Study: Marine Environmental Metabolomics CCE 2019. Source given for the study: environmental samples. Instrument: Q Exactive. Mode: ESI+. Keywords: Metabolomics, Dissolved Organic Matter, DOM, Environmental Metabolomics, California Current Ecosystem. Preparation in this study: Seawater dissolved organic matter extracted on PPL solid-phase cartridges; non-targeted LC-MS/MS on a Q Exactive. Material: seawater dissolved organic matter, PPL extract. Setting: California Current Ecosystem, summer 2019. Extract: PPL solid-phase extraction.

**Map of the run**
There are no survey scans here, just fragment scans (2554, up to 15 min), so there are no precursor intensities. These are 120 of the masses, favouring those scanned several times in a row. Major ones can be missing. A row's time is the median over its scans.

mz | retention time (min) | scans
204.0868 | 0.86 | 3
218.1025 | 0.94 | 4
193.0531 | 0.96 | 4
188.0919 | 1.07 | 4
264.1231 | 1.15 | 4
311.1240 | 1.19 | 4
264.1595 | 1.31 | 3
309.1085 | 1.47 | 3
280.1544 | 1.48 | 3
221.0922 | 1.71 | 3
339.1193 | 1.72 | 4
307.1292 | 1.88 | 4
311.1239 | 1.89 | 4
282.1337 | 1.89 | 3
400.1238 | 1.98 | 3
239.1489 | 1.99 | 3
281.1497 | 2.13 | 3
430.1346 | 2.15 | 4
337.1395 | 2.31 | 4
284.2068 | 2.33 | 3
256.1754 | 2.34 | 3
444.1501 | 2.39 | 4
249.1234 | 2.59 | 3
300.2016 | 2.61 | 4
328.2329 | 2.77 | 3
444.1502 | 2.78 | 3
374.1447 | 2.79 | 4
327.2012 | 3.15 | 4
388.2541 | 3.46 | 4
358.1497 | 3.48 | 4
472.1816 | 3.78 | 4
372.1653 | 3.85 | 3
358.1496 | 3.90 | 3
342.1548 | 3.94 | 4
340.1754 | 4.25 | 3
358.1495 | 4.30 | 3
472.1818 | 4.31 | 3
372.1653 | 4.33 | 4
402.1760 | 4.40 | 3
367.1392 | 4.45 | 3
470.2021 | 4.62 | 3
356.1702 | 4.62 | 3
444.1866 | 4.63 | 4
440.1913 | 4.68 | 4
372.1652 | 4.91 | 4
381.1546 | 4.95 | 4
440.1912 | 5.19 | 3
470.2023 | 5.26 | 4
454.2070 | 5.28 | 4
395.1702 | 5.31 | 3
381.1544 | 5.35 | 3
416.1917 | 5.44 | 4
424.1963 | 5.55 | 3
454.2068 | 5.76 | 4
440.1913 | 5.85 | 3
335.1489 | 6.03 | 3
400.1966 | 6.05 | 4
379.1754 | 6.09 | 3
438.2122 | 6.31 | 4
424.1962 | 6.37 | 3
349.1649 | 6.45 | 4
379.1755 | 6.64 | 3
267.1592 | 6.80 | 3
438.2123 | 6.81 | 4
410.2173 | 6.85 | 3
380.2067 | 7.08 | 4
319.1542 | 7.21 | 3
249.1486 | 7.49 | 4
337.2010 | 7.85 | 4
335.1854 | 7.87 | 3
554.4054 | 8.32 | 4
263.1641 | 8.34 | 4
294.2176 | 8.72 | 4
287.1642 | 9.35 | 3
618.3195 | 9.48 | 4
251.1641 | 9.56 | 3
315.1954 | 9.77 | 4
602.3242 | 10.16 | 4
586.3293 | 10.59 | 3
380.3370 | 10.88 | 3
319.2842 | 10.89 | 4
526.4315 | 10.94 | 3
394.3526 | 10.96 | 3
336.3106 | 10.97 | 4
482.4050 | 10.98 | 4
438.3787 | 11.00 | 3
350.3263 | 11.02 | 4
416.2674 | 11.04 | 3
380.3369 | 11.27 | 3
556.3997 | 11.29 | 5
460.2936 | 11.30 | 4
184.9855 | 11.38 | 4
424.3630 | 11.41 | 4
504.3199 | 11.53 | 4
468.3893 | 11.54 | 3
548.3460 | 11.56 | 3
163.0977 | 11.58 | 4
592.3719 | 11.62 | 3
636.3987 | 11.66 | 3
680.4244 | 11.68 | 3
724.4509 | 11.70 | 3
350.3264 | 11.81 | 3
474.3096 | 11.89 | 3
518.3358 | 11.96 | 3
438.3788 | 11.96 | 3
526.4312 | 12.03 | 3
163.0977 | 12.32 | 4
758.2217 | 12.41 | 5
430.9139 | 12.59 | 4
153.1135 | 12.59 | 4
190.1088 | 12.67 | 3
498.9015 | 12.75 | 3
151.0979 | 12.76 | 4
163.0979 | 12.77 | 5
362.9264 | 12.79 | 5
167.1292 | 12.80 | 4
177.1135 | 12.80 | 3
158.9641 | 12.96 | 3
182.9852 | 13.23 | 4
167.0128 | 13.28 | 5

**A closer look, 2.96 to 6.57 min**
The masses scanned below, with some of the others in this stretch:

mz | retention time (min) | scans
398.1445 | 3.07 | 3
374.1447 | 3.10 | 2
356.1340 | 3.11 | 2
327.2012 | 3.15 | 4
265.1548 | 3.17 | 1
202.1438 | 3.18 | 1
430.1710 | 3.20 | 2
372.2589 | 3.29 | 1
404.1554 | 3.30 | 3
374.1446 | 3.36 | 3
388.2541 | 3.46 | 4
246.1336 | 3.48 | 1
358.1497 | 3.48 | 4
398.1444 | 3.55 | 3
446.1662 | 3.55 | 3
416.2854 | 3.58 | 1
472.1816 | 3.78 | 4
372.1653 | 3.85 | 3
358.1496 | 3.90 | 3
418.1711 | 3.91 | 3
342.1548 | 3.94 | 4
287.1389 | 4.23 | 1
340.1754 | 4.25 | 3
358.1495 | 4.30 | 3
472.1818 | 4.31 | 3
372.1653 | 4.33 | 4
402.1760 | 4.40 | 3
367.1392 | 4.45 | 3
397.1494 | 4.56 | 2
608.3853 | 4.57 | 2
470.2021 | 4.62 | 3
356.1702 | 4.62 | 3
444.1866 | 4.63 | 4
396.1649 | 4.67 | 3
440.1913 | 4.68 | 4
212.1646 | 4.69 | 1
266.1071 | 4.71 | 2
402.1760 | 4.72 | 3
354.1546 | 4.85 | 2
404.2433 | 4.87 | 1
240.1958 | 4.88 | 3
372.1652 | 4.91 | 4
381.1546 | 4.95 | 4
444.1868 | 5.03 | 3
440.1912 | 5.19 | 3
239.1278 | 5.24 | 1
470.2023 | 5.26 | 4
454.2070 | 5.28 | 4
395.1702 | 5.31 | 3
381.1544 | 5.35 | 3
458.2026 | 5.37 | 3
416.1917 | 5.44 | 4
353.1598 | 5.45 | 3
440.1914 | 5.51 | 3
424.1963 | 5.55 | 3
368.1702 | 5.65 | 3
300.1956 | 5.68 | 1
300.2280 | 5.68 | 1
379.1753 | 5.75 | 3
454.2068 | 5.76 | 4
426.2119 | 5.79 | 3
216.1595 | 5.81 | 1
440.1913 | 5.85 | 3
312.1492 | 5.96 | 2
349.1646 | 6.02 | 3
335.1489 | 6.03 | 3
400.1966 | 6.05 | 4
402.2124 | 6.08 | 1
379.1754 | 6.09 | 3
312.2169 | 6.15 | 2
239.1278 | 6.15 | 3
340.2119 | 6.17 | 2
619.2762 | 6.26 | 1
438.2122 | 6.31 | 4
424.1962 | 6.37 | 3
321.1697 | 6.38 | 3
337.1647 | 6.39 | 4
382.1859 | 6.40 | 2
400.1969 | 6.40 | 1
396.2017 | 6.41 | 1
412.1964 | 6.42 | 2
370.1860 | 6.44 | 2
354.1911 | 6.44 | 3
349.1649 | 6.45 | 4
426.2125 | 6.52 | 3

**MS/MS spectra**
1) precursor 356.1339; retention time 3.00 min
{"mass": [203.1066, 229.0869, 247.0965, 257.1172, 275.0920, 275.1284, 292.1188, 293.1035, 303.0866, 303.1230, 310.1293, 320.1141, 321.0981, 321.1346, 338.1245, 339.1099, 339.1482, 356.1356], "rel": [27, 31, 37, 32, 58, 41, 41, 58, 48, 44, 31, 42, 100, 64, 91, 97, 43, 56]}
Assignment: Ion formula C16H22NO8+; adduct and structure open. (p = 0.94).
Peak assignments: 203.1066 = C13H15O2+ | 229.0869 = C14H13O3+ | 247.0965 = C14H15O4+ | 275.0920 = C15H15O5+ | 292.1188 = C15H18NO5+ | 293.1035 = C15H17O6+ | 303.0866 = C16H15O6+ | 310.1293 = C15H20NO6+ | 320.1141 = C16H18NO6+ | 321.0981 = C16H17O7+ | 338.1245 = C16H20NO7+ | 356.1356 = precursor

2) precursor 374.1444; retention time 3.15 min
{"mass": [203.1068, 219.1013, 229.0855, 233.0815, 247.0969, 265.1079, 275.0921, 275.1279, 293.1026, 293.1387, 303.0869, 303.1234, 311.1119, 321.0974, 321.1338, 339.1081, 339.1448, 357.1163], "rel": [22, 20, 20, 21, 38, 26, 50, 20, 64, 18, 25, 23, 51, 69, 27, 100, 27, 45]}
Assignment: Ion C16H24NO9+, likely [M+NH4]+ of C16H20O9; structure open. (p = 0.99).
Peak assignments: 203.1068 = C13H15O2+ | 219.1013 = C13H15O3+ | 233.0815 = C13H13O4+ | 247.0969 = C14H15O4+ | 265.1079 = C14H17O5+ | 275.0921 = C15H15O5+ | 293.1026 = C15H17O6+ | 303.0869 = C16H15O6+ | 321.0974 = C16H17O7+ | 339.1081 = C16H19O8+

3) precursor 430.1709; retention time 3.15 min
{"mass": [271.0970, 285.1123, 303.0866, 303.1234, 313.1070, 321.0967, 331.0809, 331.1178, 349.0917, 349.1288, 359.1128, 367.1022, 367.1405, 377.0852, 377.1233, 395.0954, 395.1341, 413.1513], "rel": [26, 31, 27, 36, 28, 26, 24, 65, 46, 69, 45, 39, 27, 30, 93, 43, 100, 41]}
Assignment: Ion C19H28NO10+, likely [M+NH4]+ of C19H24O10; structure open. (p = 0.99).
Peak assignments: 271.0970 = C16H15O4+ | 285.1123 = C17H17O4+ | 303.0866 = C16H15O6+ | 303.1234 = C17H19O5+ | 313.1070 = C18H17O5+ | 331.1178 = C18H19O6+ | 349.0917 = C17H17O8+ | 349.1288 = C18H21O7+ | 359.1128 = C19H19O7+ | 367.1022 = C17H19O9+ | 367.1405 = C18H23O8+ | 377.1233 = C19H21O8+ | 395.1341 = C19H23O9+

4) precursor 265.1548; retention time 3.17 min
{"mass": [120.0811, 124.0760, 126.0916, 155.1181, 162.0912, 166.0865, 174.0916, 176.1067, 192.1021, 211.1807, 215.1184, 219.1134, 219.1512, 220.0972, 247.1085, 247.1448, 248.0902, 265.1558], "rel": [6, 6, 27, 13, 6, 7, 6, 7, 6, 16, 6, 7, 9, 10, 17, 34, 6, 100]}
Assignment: Ion formula C14H21N2O3+; adduct and structure open. (p = 0.99).
Peak assignments: 120.0811 = C8H10N+ | 124.0760 = C7H10NO+ | 126.0916 = C7H12NO+ | 155.1181 = C8H15N2O+ | 162.0912 = C10H12NO+ | 166.0865 = C9H12NO2+ | 174.0916 = C11H12NO+ | 176.1067 = C11H14NO+ | 192.1021 = C11H14NO2+ | 215.1184 = C13H15N2O+ | 219.1134 = C12H15N2O2+ | 220.0972 = C12H14NO3+ | 247.1448 = C14H19N2O2+ | 265.1558 = precursor

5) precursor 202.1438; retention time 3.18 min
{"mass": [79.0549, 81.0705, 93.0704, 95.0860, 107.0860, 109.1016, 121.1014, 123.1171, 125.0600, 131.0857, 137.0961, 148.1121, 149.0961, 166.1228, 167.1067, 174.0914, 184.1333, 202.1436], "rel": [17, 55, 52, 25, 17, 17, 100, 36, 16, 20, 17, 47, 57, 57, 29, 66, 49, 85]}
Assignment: Ion C10H20NO3+, likely [M+H]+ of C10H19NO3; structure open. (p = 0.93).
Peak assignments: 79.0549 = C6H7+ | 81.0705 = C6H9+ | 93.0704 = C7H9+ | 95.0860 = C7H11+ | 107.0860 = C8H11+ | 109.1016 = C8H13+ | 123.1171 = C9H15+ | 125.0600 = C7H9O2+ | 131.0857 = C10H11+ | 137.0961 = C9H13O+ | 148.1121 = C10H14N+ | 149.0961 = C10H13O+ | 166.1228 = C10H16NO+ | 167.1067 = C10H15O2+ | 184.1333 = C10H18NO2+ | 202.1436 = precursor

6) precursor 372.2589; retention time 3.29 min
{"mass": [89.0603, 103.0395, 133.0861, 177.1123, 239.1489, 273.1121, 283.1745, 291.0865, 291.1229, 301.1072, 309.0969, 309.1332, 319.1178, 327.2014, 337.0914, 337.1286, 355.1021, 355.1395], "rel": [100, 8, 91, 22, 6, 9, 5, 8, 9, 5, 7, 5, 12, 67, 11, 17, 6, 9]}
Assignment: Ion C16H38NO8+, likely [M+NH4]+ of C16H34O8; structure open. (p = 0.94). Class: Organooxygen compounds.
Peak assignments: 89.0603 = C4H9O2+ | 103.0395 = C4H7O3+ | 177.1123 = C8H17O4+ | 239.1489 = C10H23O6+ | 327.2014 = C14H31O8+
Possible structures for C16H34O8 [M+NH4]+ (probability): CCOCCOCCOCCOCCOCCOCCOCCO: 0.20 | other: 0.80

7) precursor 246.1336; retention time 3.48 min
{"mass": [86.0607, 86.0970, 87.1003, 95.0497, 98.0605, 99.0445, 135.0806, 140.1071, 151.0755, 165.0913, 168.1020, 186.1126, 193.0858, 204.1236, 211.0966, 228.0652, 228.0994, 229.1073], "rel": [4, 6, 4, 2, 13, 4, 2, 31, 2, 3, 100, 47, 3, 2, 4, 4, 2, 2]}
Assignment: Ion C11H20NO5+, likely [M+H]+ of C11H19NO5; structure open. (p = 0.86).
Peak assignments: 86.0607 = C4H8NO+ | 86.0970 = C5H12N+ | 98.0605 = C5H8NO+ | 140.1071 = C8H14NO+ | 168.1020 = C9H14NO2+ | 186.1126 = C9H16NO3+

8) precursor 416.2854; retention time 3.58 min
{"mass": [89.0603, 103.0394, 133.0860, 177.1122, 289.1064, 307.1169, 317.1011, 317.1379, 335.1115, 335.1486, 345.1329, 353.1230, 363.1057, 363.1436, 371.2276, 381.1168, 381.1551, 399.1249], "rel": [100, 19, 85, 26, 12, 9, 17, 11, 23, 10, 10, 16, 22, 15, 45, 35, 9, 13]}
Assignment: Ion C18H42NO9+, likely [M+NH4]+ of C18H38O9; structure open. (p = 0.94). Class: Organooxygen compounds.
Peak assignments: 89.0603 = C4H9O2+ | 103.0394 = C4H7O3+ | 177.1122 = C8H17O4+ | 371.2276 = C16H35O9+

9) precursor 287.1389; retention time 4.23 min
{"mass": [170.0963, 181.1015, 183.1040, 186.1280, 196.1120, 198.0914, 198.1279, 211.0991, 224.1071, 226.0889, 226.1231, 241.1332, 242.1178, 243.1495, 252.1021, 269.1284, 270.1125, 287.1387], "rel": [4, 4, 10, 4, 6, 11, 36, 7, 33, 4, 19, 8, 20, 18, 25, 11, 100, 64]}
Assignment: Ion C16H19N2O3+, likely [M+H]+ of C16H18N2O3; structure open. (p = 0.91).
Peak assignments: 181.1015 = C14H13+ | 183.1040 = C13H13N+• | 196.1120 = C14H14N+ | 198.0914 = C13H12NO+ | 198.1279 = C14H16N+ | 224.1071 = C15H14NO+ | 226.1231 = C15H16NO+ | 241.1332 = C15H17N2O+ | 242.1178 = C15H16NO2+ | 243.1495 = C15H19N2O+ | 252.1021 = C16H14NO2+ | 269.1284 = C16H17N2O2+ | 270.1125 = C16H16NO3+ | 287.1387 = precursor

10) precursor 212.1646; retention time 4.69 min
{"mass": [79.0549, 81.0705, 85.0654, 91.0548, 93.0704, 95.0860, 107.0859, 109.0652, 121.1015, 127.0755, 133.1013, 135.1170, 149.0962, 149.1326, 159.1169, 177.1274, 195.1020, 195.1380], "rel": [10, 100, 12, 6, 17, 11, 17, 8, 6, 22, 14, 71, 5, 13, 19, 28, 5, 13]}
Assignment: Ion formula C12H22NO2+; adduct and structure open. (p = 1.00).
Peak assignments: 79.0549 = C6H7+ | 81.0705 = C6H9+ | 85.0654 = C5H9O+ | 91.0548 = C7H7+ | 93.0704 = C7H9+ | 95.0860 = C7H11+ | 107.0859 = C8H11+ | 109.0652 = C7H9O+ | 127.0755 = C7H11O2+ | 135.1170 = C10H15+ | 149.0962 = C10H13O+ | 149.1326 = C11H17+ | 159.1169 = C12H15+ | 177.1274 = C12H17O+ | 195.1380 = C12H19O2+

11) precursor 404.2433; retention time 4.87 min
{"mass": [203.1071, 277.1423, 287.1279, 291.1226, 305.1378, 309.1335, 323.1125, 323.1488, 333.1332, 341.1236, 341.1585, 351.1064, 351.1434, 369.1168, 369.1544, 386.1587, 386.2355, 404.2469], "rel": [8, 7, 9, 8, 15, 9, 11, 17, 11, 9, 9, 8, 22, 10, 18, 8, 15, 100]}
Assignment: No confident formula. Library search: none.

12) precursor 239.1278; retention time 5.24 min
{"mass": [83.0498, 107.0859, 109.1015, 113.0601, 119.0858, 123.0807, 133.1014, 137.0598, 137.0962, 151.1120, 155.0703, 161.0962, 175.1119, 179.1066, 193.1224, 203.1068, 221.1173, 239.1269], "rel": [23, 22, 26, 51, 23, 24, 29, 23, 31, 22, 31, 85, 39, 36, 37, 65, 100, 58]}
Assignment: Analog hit: artemisinin | CC1CCC2C(C)C(=O)OC3OC4(C)CCC1C32OO4 | [M+H-H2O]+ | delta -26.0157 | -C2H2. That gives C13H19O4+. Treat the relationship as a lead only.
Peak assignments: 83.0498 = C5H7O+ | 107.0859 = C8H11+ | 119.0858 = C9H11+ | 123.0807 = C8H11O+ | 137.0962 = C9H13O+ | 151.1120 = C10H15O+ | 161.0962 = C11H13O+ | 175.1119 = C12H15O+ | 179.1066 = C11H15O2+ | 193.1224 = C12H17O2+ | 203.1068 = C13H15O2+ | 221.1173 = C13H17O3+ | 239.1269 = precursor

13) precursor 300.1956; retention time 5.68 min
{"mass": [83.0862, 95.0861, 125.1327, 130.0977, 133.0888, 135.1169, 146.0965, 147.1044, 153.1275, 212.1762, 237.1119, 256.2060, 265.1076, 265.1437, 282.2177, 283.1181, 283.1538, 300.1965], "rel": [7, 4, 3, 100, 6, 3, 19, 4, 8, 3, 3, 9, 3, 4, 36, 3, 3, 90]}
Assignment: Ion formula C19H26NO2+; adduct and structure open. A better scan would help confirm this.

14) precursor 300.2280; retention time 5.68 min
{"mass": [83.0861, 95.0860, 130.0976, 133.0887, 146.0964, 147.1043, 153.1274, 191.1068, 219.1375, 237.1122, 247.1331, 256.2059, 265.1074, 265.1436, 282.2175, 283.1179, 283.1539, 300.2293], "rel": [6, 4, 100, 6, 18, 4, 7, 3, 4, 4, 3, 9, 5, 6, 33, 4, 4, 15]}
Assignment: Ion C15H30N3O3+; neutral C15H29N3O3, RDBE 3; structure open.
Peak assignments: 83.0861 = C6H11+ | 95.0860 = C7H11+ | 130.0976 = C5H12N3O+ | 146.0964 = C10H12N+ | 153.1274 = C10H17O+ | 282.2175 = C15H28N3O2+ | 300.2293 = precursor

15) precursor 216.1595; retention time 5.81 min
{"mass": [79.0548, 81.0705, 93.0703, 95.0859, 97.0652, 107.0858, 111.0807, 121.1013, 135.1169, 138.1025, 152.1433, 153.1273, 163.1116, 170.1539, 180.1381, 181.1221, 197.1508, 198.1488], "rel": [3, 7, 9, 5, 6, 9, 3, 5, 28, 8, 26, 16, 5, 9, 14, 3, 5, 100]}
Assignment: Ion C11H22NO3+, likely [M+H]+ of C11H21NO3; structure open. (p = 1.00).
Peak assignments: 81.0705 = C6H9+ | 93.0703 = C7H9+ | 95.0859 = C7H11+ | 97.0652 = C6H9O+ | 107.0858 = C8H11+ | 135.1169 = C10H15+ | 152.1433 = C10H18N+ | 153.1273 = C10H17O+ | 163.1116 = C11H15O+ | 170.1539 = C10H20NO+ | 180.1381 = C11H18NO+ | 198.1488 = C11H20NO2+
Possible structures for C11H21NO3 [M+H]+ (probability): 11-amino-11-oxoundecanoic acid, NC(=O)CCCCCCCCCC(=O)O (in silico): 0.19 | 11-amino-2-oxoundecanoic acid, NCCCCCCCCCC(=O)C(=O)O: 0.03 | other: 0.78

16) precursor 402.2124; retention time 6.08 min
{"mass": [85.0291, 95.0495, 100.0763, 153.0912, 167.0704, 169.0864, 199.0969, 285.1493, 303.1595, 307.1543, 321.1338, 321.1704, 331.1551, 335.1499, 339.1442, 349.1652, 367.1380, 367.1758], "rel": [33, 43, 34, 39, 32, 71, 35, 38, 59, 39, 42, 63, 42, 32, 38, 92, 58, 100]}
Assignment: Ion formula C19H32NO8+; adduct and structure open. (p = 0.98).
Peak assignments: 85.0291 = C4H5O2+ | 95.0495 = C6H7O+ | 153.0912 = C9H13O2+ | 167.0704 = C9H11O3+ | 169.0864 = C9H13O3+ | 199.0969 = C10H15O4+ | 285.1493 = C18H21O3+ | 303.1595 = C18H23O4+ | 307.1543 = C17H23O5+ | 321.1338 = C17H21O6+ | 321.1704 = C18H25O5+ | 331.1551 = C19H23O5+ | 335.1499 = C18H23O6+ | 339.1442 = C17H23O7+ | 349.1652 = C19H25O6+ | 367.1758 = C19H27O7+

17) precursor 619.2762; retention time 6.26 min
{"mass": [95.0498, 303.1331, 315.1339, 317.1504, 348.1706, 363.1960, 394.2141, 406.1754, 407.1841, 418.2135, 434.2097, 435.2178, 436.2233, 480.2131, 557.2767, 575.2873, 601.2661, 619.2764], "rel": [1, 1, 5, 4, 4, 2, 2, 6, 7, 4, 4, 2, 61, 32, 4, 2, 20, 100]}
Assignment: Ion C33H39N4O8+, likely [M+H]+ of C33H38N4O8; structure open. (p = 0.93). Class: Tetrapyrroles and derivatives.
Peak assignments: 315.1339 = C17H19N2O4+ | 317.1504 = C17H21N2O4+ | 348.1706 = C21H22N3O2+ | 407.1841 = C23H25N3O4+• | 418.2135 = C25H28N3O3+ | 436.2233 = C25H30N3O4+ | 480.2131 = C26H30N3O6+ | 557.2767 = C32H37N4O5+ | 601.2661 = C33H37N4O7+ | 619.2764 = precursor

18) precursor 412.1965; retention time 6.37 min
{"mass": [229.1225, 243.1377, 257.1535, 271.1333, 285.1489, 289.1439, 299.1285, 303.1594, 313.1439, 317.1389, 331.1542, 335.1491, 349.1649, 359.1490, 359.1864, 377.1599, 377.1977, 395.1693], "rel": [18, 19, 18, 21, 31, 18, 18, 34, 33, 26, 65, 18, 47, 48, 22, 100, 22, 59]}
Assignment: Ion C20H30NO8+, likely [M+NH4]+ of C20H26O8; structure open. (p = 0.98).
Peak assignments: 229.1225 = C15H17O2+ | 243.1377 = C16H19O2+ | 257.1535 = C17H21O2+ | 271.1333 = C17H19O3+ | 285.1489 = C18H21O3+ | 289.1439 = C17H21O4+ | 299.1285 = C18H19O4+ | 303.1594 = C18H23O4+ | 313.1439 = C19H21O4+ | 317.1389 = C18H21O5+ | 331.1542 = C19H23O5+ | 335.1491 = C18H23O6+ | 349.1649 = C19H25O6+ | 359.1490 = C20H23O6+ | 377.1599 = C20H25O7+

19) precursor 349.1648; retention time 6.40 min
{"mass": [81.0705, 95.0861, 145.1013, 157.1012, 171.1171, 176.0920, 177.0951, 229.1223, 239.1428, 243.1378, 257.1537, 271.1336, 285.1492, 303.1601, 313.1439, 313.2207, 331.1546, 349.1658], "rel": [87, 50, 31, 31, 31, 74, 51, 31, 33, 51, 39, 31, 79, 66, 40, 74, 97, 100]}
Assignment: Ion formula C19H25O6+; adduct and structure open. (p = 0.98).
Peak assignments: 81.0705 = C6H9+ | 95.0861 = C7H11+ | 157.1012 = C12H13+ | 171.1171 = C13H15+ | 229.1223 = C15H17O2+ | 239.1428 = C17H19O+ | 243.1378 = C16H19O2+ | 257.1537 = C17H21O2+ | 271.1336 = C17H19O3+ | 285.1492 = C18H21O3+ | 303.1601 = C18H23O4+ | 313.1439 = C19H21O4+ | 331.1546 = C19H23O5+ | 349.1658 = precursor

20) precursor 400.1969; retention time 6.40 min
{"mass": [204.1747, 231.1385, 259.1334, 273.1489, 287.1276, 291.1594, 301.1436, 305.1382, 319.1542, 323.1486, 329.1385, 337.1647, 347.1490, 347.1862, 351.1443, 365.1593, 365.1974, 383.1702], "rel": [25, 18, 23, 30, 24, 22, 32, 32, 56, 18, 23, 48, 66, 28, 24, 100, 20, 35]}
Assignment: Ion formula C19H30NO8+; adduct and structure open. (p = 1.00).
Peak assignments: 204.1747 = C14H22N+ | 231.1385 = C15H19O2+ | 259.1334 = C16H19O3+ | 273.1489 = C17H21O3+ | 287.1276 = C17H19O4+ | 291.1594 = C17H23O4+ | 301.1436 = C18H21O4+ | 305.1382 = C17H21O5+ | 319.1542 = C18H23O5+ | 329.1385 = C19H21O5+ | 337.1647 = C18H25O6+ | 347.1490 = C19H23O6+ | 351.1443 = C18H23O7+ | 365.1593 = C19H25O7+ | 383.1702 = C19H27O8+

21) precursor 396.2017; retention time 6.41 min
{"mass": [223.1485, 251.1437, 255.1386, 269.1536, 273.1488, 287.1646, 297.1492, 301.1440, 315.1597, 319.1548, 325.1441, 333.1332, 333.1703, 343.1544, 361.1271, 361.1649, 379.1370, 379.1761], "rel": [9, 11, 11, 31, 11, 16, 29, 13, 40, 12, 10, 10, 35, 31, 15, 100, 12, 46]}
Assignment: Ion C20H30NO7+, likely [M+NH4]+ of C20H26O7; structure open. (p = 0.98).
Peak assignments: 223.1485 = C17H19+ | 251.1437 = C18H19O+ | 255.1386 = C17H19O2+ | 269.1536 = C18H21O2+ | 273.1488 = C17H21O3+ | 287.1646 = C18H23O3+ | 297.1492 = C19H21O3+ | 301.1440 = C18H21O4+ | 315.1597 = C19H23O4+ | 319.1548 = C18H23O5+ | 325.1441 = C20H21O4+ | 333.1332 = C18H21O6+ | 333.1703 = C19H25O5+ | 343.1544 = C20H23O5+ | 361.1649 = C20H25O6+ | 379.1761 = C20H27O7+

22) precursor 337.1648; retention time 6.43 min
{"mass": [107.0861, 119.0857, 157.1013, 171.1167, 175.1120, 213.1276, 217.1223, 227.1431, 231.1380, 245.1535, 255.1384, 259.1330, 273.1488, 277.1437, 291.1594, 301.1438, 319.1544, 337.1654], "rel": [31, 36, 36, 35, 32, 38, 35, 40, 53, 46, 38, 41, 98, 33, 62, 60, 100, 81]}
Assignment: Ion formula C18H25O6+; adduct and structure open. (p = 1.00).
Peak assignments: 107.0861 = C8H11+ | 119.0857 = C9H11+ | 157.1013 = C12H13+ | 171.1167 = C13H15+ | 175.1120 = C12H15O+ | 213.1276 = C15H17O+ | 217.1223 = C14H17O2+ | 227.1431 = C16H19O+ | 231.1380 = C15H19O2+ | 245.1535 = C16H21O2+ | 255.1384 = C17H19O2+ | 259.1330 = C16H19O3+ | 273.1488 = C17H21O3+ | 277.1437 = C16H21O4+ | 291.1594 = C17H23O4+ | 301.1438 = C18H21O4+ | 319.1544 = C18H23O5+ | 337.1654 = precursor

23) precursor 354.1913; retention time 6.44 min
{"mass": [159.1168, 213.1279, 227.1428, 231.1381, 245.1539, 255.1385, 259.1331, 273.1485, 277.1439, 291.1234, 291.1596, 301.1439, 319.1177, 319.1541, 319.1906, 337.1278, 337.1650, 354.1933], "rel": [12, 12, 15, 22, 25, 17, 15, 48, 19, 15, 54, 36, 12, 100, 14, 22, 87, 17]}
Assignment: Ion C18H28NO6+, likely [M+NH4]+ of C18H24O6; structure open. (p = 1.00).
Peak assignments: 159.1168 = C12H15+ | 213.1279 = C15H17O+ | 227.1428 = C16H19O+ | 231.1381 = C15H19O2+ | 245.1539 = C16H21O2+ | 255.1385 = C17H19O2+ | 259.1331 = C16H19O3+ | 273.1485 = C17H21O3+ | 277.1439 = C16H21O4+ | 291.1234 = C16H19O5+ | 291.1596 = C17H23O4+ | 301.1439 = C18H21O4+ | 319.1541 = C18H23O5+ | 337.1650 = C18H25O6+ | 354.1933 = precursor

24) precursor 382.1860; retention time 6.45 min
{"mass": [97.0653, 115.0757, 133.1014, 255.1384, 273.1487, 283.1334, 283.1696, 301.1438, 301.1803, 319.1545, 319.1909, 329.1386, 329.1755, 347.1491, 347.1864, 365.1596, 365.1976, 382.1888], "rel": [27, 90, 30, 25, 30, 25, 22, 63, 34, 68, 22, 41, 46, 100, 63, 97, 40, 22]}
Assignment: Ion C19H28NO7+, likely [M+NH4]+ of C19H24O7; structure open. (p = 0.93).
Peak assignments: 97.0653 = C6H9O+ | 115.0757 = C6H11O2+ | 255.1384 = C17H19O2+ | 273.1487 = C17H21O3+ | 283.1334 = C18H19O3+ | 301.1438 = C18H21O4+ | 319.1545 = C18H23O5+ | 329.1386 = C19H21O5+ | 347.1491 = C19H23O6+ | 365.1596 = C19H25O7+ | 382.1888 = precursor

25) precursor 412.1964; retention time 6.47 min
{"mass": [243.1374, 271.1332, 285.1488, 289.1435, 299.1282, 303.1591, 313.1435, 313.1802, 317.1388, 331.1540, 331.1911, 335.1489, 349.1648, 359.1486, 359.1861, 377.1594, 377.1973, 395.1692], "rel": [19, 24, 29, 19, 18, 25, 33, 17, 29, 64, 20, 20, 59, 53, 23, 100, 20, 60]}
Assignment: Ion C20H30NO8+, likely [M+NH4]+ of C20H26O8; structure open. (p = 0.98).
Peak assignments: 271.1332 = C17H19O3+ | 285.1488 = C18H21O3+ | 289.1435 = C17H21O4+ | 299.1282 = C18H19O4+ | 303.1591 = C18H23O4+ | 313.1435 = C19H21O4+ | 317.1388 = C18H21O5+ | 331.1540 = C19H23O5+ | 335.1489 = C18H23O6+ | 349.1648 = C19H25O6+ | 377.1594 = C20H25O7+

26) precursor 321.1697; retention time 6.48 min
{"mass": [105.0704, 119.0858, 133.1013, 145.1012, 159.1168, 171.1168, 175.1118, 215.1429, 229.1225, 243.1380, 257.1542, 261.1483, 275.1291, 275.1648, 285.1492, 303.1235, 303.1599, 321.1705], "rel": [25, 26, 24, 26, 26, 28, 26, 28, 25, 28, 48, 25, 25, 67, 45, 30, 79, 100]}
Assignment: The ion is best explained as C18H25O5+.
Peak assignments: 105.0704 = C8H9+ | 119.0858 = C9H11+ | 159.1168 = C12H15+ | 171.1168 = C13H15+ | 175.1118 = C12H15O+ | 215.1429 = C15H19O+ | 229.1225 = C15H17O2+ | 243.1380 = C16H19O2+ | 257.1542 = C17H21O2+ | 261.1483 = C16H21O3+ | 275.1291 = C16H19O4+ | 275.1648 = C17H23O3+ | 285.1492 = C18H21O3+ | 303.1599 = C18H23O4+ | 321.1705 = precursor

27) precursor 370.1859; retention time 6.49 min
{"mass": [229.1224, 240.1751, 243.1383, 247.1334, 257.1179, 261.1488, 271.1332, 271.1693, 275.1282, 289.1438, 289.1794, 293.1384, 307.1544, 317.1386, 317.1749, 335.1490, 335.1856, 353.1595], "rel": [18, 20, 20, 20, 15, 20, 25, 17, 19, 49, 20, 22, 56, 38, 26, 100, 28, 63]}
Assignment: Ion C18H28NO7+, likely [M+NH4]+ of C18H24O7; structure open. (p = 0.97).
Peak assignments: 229.1224 = C15H17O2+ | 240.1751 = C17H22N+ | 243.1383 = C16H19O2+ | 247.1334 = C15H19O3+ | 257.1179 = C16H17O3+ | 261.1488 = C16H21O3+ | 271.1332 = C17H19O3+ | 275.1282 = C16H19O4+ | 289.1438 = C17H21O4+ | 293.1384 = C16H21O5+ | 307.1544 = C17H23O5+ | 317.1386 = C18H21O5+ | 335.1490 = C18H23O6+ | 353.1595 = C18H25O7+

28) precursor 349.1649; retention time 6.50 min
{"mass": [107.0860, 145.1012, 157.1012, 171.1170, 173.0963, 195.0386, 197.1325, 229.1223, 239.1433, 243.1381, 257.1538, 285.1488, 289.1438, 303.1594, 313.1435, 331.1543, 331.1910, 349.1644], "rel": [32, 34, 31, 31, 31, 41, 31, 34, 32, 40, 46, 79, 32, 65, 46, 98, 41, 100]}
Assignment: Ion formula C19H25O6+; adduct and structure open. (p = 1.00).
Peak assignments: 107.0860 = C8H11+ | 157.1012 = C12H13+ | 171.1170 = C13H15+ | 173.0963 = C12H13O+ | 197.1325 = C15H17+ | 229.1223 = C15H17O2+ | 239.1433 = C17H19O+ | 243.1381 = C16H19O2+ | 257.1538 = C17H21O2+ | 285.1488 = C18H21O3+ | 289.1438 = C17H21O4+ | 303.1594 = C18H23O4+ | 313.1435 = C19H21O4+ | 331.1543 = C19H23O5+ | 349.1644 = precursor

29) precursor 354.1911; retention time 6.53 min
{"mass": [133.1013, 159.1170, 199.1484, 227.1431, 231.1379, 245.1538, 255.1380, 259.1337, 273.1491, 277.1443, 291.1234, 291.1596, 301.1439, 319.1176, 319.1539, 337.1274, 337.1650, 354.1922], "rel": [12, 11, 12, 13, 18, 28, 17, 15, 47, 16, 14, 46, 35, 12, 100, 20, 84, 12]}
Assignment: Ion C18H28NO6+, likely [M+NH4]+ of C18H24O6; structure open. (p = 0.99).
Peak assignments: 159.1170 = C12H15+ | 199.1484 = C15H19+ | 227.1431 = C16H19O+ | 231.1379 = C15H19O2+ | 245.1538 = C16H21O2+ | 255.1380 = C17H19O2+ | 259.1337 = C16H19O3+ | 273.1491 = C17H21O3+ | 277.1443 = C16H21O4+ | 291.1234 = C16H19O5+ | 291.1596 = C17H23O4+ | 301.1439 = C18H21O4+ | 319.1539 = C18H23O5+ | 337.1650 = C18H25O6+ | 354.1922 = precursor

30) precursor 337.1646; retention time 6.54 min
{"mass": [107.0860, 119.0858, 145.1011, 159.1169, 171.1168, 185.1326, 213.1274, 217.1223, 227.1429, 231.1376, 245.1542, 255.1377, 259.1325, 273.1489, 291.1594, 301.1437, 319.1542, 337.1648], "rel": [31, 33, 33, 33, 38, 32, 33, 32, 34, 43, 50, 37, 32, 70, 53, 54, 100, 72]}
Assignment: Ion formula C18H25O6+; adduct and structure open. (p = 1.00).
Peak assignments: 107.0860 = C8H11+ | 119.0858 = C9H11+ | 159.1169 = C12H15+ | 171.1168 = C13H15+ | 185.1326 = C14H17+ | 213.1274 = C15H17O+ | 217.1223 = C14H17O2+ | 227.1429 = C16H19O+ | 231.1376 = C15H19O2+ | 245.1542 = C16H21O2+ | 255.1377 = C17H19O2+ | 273.1489 = C17H21O3+ | 291.1594 = C17H23O4+ | 301.1437 = C18H21O4+ | 319.1542 = C18H23O5+ | 337.1648 = precursor

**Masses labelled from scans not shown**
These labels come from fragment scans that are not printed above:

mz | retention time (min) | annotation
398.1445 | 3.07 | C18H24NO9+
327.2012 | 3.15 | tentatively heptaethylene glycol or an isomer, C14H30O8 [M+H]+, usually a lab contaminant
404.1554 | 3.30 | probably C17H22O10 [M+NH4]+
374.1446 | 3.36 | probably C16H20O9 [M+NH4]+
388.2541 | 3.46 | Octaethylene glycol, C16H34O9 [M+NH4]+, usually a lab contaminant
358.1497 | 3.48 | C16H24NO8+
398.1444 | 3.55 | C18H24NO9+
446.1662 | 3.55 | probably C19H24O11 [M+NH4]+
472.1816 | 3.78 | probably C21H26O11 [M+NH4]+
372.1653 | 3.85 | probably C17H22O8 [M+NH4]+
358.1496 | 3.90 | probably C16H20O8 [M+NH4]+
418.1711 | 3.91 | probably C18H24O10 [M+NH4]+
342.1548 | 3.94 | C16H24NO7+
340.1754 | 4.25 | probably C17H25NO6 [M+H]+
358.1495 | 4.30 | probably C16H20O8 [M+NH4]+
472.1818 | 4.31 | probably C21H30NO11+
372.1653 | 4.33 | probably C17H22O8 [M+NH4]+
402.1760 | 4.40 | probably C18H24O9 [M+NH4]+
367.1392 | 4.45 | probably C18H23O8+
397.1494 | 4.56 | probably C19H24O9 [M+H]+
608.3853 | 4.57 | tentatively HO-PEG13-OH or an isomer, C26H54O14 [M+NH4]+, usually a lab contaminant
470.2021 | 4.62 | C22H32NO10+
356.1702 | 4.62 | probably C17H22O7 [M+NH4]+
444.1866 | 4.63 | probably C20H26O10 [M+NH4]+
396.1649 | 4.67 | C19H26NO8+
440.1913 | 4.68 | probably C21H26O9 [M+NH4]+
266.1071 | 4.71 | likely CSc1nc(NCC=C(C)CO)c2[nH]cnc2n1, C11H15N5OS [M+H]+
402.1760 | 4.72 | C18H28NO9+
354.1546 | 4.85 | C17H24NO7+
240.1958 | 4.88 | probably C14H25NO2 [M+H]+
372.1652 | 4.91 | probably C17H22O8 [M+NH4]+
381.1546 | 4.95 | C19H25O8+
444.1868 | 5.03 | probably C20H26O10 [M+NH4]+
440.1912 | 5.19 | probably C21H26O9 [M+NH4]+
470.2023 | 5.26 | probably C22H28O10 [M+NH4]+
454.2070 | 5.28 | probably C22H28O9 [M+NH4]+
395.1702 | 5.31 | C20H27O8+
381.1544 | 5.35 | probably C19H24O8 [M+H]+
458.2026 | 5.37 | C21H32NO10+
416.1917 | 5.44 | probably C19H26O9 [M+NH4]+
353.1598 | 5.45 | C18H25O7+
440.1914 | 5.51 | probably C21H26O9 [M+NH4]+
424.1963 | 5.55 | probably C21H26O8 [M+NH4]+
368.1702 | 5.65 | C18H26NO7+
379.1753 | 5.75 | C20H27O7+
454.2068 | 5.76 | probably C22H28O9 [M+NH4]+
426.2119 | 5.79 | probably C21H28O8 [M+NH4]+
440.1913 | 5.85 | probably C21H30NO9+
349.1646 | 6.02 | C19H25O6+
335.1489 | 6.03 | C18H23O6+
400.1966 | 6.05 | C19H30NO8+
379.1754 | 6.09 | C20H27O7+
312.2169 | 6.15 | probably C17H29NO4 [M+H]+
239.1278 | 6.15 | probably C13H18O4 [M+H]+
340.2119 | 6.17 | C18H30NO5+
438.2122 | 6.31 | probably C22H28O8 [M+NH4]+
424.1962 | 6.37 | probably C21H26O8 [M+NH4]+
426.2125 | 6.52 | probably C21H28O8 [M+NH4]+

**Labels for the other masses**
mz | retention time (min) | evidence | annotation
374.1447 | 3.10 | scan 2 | probably C16H20O9 [M+NH4]+
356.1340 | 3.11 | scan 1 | C16H22NO8+
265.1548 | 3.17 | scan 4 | C14H21N2O3+
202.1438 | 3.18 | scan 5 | probably C10H19NO3 [M+H]+
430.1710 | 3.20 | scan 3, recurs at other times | probably C19H24O10 [M+NH4]+ (perhaps background, or a peak's tail)
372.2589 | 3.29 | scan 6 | probably C16H34O8 [M+NH4]+
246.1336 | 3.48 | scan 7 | probably C11H19NO5 [M+H]+
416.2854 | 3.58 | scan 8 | probably C18H38O9 [M+NH4]+
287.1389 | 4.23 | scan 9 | probably C16H18N2O3 [M+H]+
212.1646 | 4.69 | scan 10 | C12H22NO2+
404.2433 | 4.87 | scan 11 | unlabelled
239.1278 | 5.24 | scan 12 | C13H19O4+
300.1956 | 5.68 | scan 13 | probably C19H26NO2+
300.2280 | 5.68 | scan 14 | C15H30N3O3+
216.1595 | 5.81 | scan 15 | probably C11H21NO3 [M+H]+
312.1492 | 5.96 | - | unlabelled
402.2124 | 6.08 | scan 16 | C19H32NO8+
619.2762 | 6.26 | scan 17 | probably C33H38N4O8 [M+H]+
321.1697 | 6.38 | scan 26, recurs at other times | C18H25O5+ (perhaps background, or a peak's tail)
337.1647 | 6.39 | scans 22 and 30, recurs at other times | C18H25O6+ (perhaps background, or a peak's tail)
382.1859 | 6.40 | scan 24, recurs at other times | probably C19H24O7 [M+NH4]+ (perhaps background, or a peak's tail)
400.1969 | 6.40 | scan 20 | C19H30NO8+
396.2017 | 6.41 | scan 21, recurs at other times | probably C20H26O7 [M+NH4]+ (perhaps background, or a peak's tail)
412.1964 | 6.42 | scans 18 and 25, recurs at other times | probably C20H26O8 [M+NH4]+ (perhaps background, or a peak's tail)
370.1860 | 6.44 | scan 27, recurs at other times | probably C18H24O7 [M+NH4]+ (perhaps background, or a peak's tail)
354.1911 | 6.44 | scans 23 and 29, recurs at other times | probably C18H24O6 [M+NH4]+ (perhaps background, or a peak's tail)
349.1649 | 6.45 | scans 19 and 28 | C19H25O6+